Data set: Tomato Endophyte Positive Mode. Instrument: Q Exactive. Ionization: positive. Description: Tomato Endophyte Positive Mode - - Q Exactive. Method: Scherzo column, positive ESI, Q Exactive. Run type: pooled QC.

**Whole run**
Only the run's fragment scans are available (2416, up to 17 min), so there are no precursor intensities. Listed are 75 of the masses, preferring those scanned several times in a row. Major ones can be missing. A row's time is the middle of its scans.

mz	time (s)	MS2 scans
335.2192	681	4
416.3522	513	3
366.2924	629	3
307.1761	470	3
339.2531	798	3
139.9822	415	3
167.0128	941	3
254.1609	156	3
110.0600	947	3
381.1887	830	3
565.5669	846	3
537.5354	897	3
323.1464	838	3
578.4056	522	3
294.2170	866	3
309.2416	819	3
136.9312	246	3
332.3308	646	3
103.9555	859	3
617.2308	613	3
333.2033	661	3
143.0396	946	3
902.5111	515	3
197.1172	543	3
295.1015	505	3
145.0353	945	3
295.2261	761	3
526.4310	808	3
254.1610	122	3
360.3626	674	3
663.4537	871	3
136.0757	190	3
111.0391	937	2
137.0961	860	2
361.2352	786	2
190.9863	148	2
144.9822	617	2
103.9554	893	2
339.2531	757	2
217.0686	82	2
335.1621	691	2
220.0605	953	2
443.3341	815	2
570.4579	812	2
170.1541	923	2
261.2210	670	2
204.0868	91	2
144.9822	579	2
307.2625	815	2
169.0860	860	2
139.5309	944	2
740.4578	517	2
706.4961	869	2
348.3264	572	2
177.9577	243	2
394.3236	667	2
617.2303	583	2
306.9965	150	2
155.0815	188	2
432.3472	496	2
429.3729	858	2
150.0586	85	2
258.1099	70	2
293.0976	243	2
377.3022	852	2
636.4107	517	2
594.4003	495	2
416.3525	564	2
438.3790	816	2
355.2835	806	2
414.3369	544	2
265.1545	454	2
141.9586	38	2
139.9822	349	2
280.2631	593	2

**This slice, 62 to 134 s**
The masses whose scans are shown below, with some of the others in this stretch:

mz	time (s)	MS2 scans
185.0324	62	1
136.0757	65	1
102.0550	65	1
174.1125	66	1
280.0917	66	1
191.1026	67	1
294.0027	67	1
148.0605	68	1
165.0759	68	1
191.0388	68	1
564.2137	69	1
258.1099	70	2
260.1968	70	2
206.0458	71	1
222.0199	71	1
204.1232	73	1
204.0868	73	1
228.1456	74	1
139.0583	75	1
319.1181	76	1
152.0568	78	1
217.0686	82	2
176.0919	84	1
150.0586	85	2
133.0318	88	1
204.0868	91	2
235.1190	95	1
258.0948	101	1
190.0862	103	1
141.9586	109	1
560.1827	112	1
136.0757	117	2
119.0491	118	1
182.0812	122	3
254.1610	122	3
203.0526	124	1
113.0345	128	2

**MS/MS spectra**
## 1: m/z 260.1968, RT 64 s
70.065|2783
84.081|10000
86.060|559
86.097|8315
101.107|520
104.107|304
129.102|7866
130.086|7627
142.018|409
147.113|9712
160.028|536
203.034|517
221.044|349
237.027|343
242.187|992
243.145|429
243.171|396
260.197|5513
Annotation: Ion C12H26N3O3+, likely [M+H]+ of C12H25N3O3; structure open. Likely class: Carboxylic acids and derivatives.
Possible structures for C12H25N3O3 [M+H]+ (probability):
  isoleucyl-lysine, CCC(C)C(N)C(=O)NC(CCCCN)C(=O)O: 0.20
  leucyllysine, CC(C)CC(N)C(=O)NC(CCCCN)C(=O)O: 0.12
  none of these: 0.68
Peaks:
  70.065: C4H8N+
  84.081: C5H10N+
  86.060: C4H8NO+
  86.097: C5H12N+
  101.107: C5H13N2+
  129.102: C6H13N2O+
  130.086: C6H12NO2+
  147.113: C6H15N2O2+
  242.187: C12H24N3O2+ loss of H2O
  260.197: C12H26N3O3+ precursor

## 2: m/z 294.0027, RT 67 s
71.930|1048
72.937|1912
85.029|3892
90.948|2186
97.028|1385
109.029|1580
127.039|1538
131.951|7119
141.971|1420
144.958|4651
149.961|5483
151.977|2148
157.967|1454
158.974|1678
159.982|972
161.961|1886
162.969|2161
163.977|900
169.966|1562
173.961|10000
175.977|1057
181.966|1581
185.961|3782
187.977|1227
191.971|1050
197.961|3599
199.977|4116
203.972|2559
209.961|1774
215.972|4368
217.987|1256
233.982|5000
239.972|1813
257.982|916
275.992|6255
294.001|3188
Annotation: Reads as inorganic or metal-containing ion.

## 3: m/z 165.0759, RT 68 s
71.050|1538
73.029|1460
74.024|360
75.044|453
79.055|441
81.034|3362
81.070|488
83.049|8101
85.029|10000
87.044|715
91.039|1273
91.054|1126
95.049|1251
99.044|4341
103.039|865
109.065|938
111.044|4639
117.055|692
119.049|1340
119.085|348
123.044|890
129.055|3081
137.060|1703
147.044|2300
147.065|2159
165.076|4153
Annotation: Ion formula C6H13O5+; adduct and structure open.
Peaks:
  71.050: C4H7O+ loss of C2H6O4
  73.029: C3H5O2+ loss of C3H8O3
  75.044: C3H7O2+ loss of C3H6O3
  81.034: C5H5O+
  83.049: C5H7O+
  85.029: C4H5O2+
  87.044: C4H7O2+ loss of C2H6O3
  91.039: C3H7O3+ loss of C3H6O2
  99.044: C5H7O2+
  103.039: C4H7O3+ loss of C2H6O2
  111.044: C6H7O2+ loss of 3 H2O
  117.055: C5H9O3+ loss of CH4O2
  129.055: C6H9O3+ loss of 2 H2O
  147.065: C6H11O4+ loss of H2O
  165.076: C6H13O5+ precursor

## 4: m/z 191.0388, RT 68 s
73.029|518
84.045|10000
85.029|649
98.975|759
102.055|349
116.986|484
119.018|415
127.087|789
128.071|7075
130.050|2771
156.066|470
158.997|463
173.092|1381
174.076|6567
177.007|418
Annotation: By mass alone: 85.029 C4H5O2+, 73.029 C3H5O2+.

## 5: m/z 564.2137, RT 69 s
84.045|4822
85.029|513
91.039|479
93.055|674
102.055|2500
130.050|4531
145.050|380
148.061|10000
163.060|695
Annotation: By mass alone: 130.050 C5H8NO3+, 102.055 C4H8NO2+, 93.055 C3H9O3+, 85.029 C4H5O2+, 84.045 C4H6NO+. Often a marker: 84.045 (glutamate or glutamine fragment); isomers are possible.

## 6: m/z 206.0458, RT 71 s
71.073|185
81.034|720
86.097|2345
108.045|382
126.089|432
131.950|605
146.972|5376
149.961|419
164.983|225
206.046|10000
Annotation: Tentatively choline sulfate, C[N+](C)(C)CCOS(=O)(=O)[O-] (C5H13NO4S, [M+Na]+).
Possible structures for C5H13NO4S [M+Na]+ (probability):
  choline sulfate, C[N+](C)(C)CCOS(=O)(=O)[O-]: 0.60
  none of these: 0.40
Peaks:
  81.034: C5H5O+
  86.097: C5H12N+
  126.089: C5H13NNaO+ loss of SO3
  146.972: C2H4NaO4S+ loss of C3H9N
  206.046: C5H13NNaO4S+ precursor

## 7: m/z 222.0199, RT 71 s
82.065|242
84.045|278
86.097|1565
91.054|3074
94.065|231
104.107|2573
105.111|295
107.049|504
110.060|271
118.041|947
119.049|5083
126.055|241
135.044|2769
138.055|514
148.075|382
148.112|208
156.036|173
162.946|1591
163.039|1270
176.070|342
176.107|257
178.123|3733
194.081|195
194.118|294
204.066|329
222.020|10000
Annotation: Appears at about the same time as scan 6, and the two masses fit one molecule, C5H13NO4S, as [M+Na]+ there and [M+K]+ here. So this ion is probably C5H13KNO4S+.

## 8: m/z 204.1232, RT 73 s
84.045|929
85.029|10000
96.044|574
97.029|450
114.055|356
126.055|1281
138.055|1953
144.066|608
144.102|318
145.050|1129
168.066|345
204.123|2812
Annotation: Ion formula C9H18NO4+; adduct and structure open. Likely class: Fatty Acyls.
Peaks:
  84.045: C4H6NO+
  85.029: C4H5O2+
  96.044: C5H6NO+
  97.029: C5H5O2+
  126.055: C6H8NO2+
  138.055: C7H8NO2+
  144.066: C6H10NO3+ loss of C3H8O
  145.050: C6H9O4+ loss of C3H9N
  204.123: C9H18NO4+ precursor

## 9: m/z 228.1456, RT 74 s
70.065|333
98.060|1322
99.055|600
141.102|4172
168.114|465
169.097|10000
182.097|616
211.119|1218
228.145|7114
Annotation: Ion C9H18N5O2+, likely [M+H]+ of C9H17N5O2; structure open. Likely class: Carboxylic acids and derivatives.
Possible structures for C9H17N5O2 [M+H]+ (probability):
  CC1NC(=O)C(CCCNC(=N)N)NC1=O (in silico): 0.15
  none of these: 0.85
Peaks:
  98.060: C5H8NO+
  99.055: C4H7N2O+
  141.102: C7H13N2O+ loss of C2H5N3O
  168.114: C8H14N3O+ loss of CH4N2O
  169.097: C8H13N2O2+ loss of CH5N3
  211.119: C9H15N4O2+ loss of NH3
  228.145: C9H18N5O2+ precursor

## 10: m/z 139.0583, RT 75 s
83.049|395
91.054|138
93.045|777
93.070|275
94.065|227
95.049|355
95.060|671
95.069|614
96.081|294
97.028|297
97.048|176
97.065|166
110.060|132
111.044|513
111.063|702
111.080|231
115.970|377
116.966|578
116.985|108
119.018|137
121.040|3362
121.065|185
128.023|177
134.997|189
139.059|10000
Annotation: Precursor loses CO to 111.063, CO2 to 95.069. By mass alone: 93.070 C7H9+.

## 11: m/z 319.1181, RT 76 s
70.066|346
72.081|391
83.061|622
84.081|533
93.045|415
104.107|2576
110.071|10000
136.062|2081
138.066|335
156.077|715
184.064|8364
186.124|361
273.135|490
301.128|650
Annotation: Tentative formulas, best first: C18H15N4O2+, score 0.09. By mass alone: 104.107 C5H14NO+, 84.081 C5H10N+, 83.061 C4H7N2+. Often a marker: 104.107 (choline); isomers are possible.

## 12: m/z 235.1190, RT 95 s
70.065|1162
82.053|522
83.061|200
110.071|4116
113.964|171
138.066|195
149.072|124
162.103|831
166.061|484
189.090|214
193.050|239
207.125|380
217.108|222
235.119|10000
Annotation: Ion formula C11H15N4O2+; adduct and structure open. Likely class: Carboxylic acids and derivatives.
Peaks:
  70.065: C4H8N+
  83.061: C4H7N2+
  110.071: C5H8N3+
  138.066: C6H8N3O+ loss of C5H7NO
  162.103: C9H12N3+ loss of C2H3NO2
  166.061: C7H8N3O2+ loss of C4H7N
  207.125: C10H15N4O+ loss of CO
  217.108: C11H13N4O+ loss of H2O
  235.119: C11H15N4O2+ precursor

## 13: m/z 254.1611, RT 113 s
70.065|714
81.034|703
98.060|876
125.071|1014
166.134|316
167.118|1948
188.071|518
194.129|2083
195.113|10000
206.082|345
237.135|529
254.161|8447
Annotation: Ion formula C11H20N5O2+; adduct and structure open. Likely class: Carboxylic acids and derivatives.
Peaks:
  70.065: C4H8N+
  81.034: C5H5O+
  98.060: C5H8NO+
  125.071: C6H9N2O+
  167.118: C9H15N2O+ loss of C2H5N3O
  194.129: C10H16N3O+ loss of CH4N2O
  195.113: C10H15N2O2+ loss of CH5N3
  237.135: C11H17N4O2+ loss of NH3
  254.161: C11H20N5O2+ precursor

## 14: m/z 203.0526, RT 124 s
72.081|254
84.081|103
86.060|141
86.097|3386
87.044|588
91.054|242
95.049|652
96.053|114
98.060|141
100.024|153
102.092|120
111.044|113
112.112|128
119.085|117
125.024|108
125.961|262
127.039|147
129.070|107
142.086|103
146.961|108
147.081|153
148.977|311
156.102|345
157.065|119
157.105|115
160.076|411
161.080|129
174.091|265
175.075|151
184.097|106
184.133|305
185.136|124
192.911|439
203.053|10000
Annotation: By mass alone: 91.054 C7H7+, 87.044 C4H7O2+.

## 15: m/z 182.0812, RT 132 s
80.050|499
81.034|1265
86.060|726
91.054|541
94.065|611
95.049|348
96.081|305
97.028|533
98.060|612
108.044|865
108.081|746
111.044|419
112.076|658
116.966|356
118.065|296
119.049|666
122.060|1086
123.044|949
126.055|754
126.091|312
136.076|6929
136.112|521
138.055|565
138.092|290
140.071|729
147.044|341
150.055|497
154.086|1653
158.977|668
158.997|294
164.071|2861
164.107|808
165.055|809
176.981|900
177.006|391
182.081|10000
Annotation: Ion formula C9H12NO3+; adduct and structure open.
Possible structures for C9H13NO4 [M+H-H2O]+ (probability):
  3-hydroxy-2-(pent-4-ynoylamino)butanoic acid, C#CCCC(=O)NC(C(=O)O)C(C)O: 0.06
  2-[[5-(hydroxymethyl)furan-2-yl]methylamino]propanoic acid, CC(NCc1ccc(CO)o1)C(=O)O: 0.04
  CC(O)C(NCc1ccco1)C(=O)O: 0.04
  none of these: 0.86
Peaks:
  80.050: C5H6N+
  81.034: C5H5O+
  86.060: C4H8NO+ loss of C5H4O2
  91.054: C7H7+ loss of C2H5NO3
  94.065: C6H8N+ loss of C3H4O3
  95.049: C6H7O+ loss of C3H5NO2
  96.081: C6H10N+ loss of C3H2O3
  97.028: C5H5O2+ loss of C4H7NO
  98.060: C5H8NO+ loss of C4H4O2
  108.044: C6H6NO+ loss of C3H6O2
  108.081: C7H10N+ loss of C2H2O3
  111.044: C6H7O2+ loss of C3H5NO
  112.076: C6H10NO+ loss of C3H2O2
  118.065: C8H8N+ loss of CH2O2 + H2O
  119.049: C8H7O+ loss of CH5NO2
  122.060: C7H8NO+ loss of C2H4O2
  123.044: C7H7O2+ loss of C2H5NO
  126.055: C6H8NO2+ loss of C3H4O
  126.091: C7H12NO+ loss of C2O2
  136.076: C8H10NO+ loss of CH2O2
  138.055: C7H8NO2+ loss of C2H4O
  138.092: C8H12NO+ loss of CO2
  140.071: C7H10NO2+ loss of C2H2O
  147.044: C9H7O2+ loss of H2O + NH3
  150.055: C8H8NO2+ loss of CH4O
  154.086: C8H12NO2+ loss of CO
  164.071: C9H10NO2+ loss of H2O
  165.055: C9H9O3+ loss of NH3
  182.081: C9H12NO3+ precursor

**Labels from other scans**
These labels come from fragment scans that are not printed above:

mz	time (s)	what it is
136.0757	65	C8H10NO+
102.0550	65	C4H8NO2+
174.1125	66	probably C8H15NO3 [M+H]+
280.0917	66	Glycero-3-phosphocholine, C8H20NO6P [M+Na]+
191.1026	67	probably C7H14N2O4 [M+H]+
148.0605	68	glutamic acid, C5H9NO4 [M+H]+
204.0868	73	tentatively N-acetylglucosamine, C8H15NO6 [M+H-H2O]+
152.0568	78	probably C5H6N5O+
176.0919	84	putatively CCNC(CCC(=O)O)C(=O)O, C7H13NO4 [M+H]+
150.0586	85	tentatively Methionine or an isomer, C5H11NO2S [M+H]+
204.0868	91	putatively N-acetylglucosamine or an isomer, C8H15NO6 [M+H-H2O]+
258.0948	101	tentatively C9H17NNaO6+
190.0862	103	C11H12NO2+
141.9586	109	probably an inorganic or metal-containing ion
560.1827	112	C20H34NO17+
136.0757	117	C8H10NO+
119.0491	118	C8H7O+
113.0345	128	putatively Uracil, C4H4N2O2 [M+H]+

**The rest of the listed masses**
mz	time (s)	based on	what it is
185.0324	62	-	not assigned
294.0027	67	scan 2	probably an inorganic or metal-containing ion
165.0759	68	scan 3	C6H13O5+
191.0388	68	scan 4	not assigned
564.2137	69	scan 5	not assigned
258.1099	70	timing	probably [M+H]+ of the molecule that gives 280.0917 (Glycero-3-phosphocholine)
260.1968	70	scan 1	probably C12H25N3O3 [M+H]+
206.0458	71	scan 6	tentatively choline sulfate, C5H13NO4S [M+Na]+
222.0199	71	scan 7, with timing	probably [M+K]+ of the molecule that gives 206.0458 (tentatively choline sulfate)
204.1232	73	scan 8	C9H18NO4+
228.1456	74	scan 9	probably C9H17N5O2 [M+H]+
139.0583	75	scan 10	not assigned
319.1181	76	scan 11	not assigned
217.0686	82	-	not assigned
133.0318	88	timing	probably [M+H-NH3]+ of the molecule that gives 150.0586 (tentatively Methionine or an isomer)
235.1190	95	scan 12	C11H15N4O2+
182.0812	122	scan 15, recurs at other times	C9H12NO3+ (perhaps background, or a peak's tail)
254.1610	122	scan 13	C11H20N5O2+
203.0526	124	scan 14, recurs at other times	not assigned (perhaps background, or a peak's tail)

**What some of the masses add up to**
- At 66 s, 2 masses probably come from one molecule, Glycero-3-phosphocholine (C8H20NO6P): 280.0917 [M+Na]+ and 258.1099 [M+H]+.
- At 71 s, 2 masses probably come from one molecule, tentatively choline sulfate (C5H13NO4S): 206.0458 [M+Na]+ and 222.0199 [M+K]+.
- At 85 s, 2 masses probably come from one molecule, tentatively Methionine or an isomer (C5H11NO2S): 150.0586 [M+H]+ and 133.0318 [M+H-NH3]+.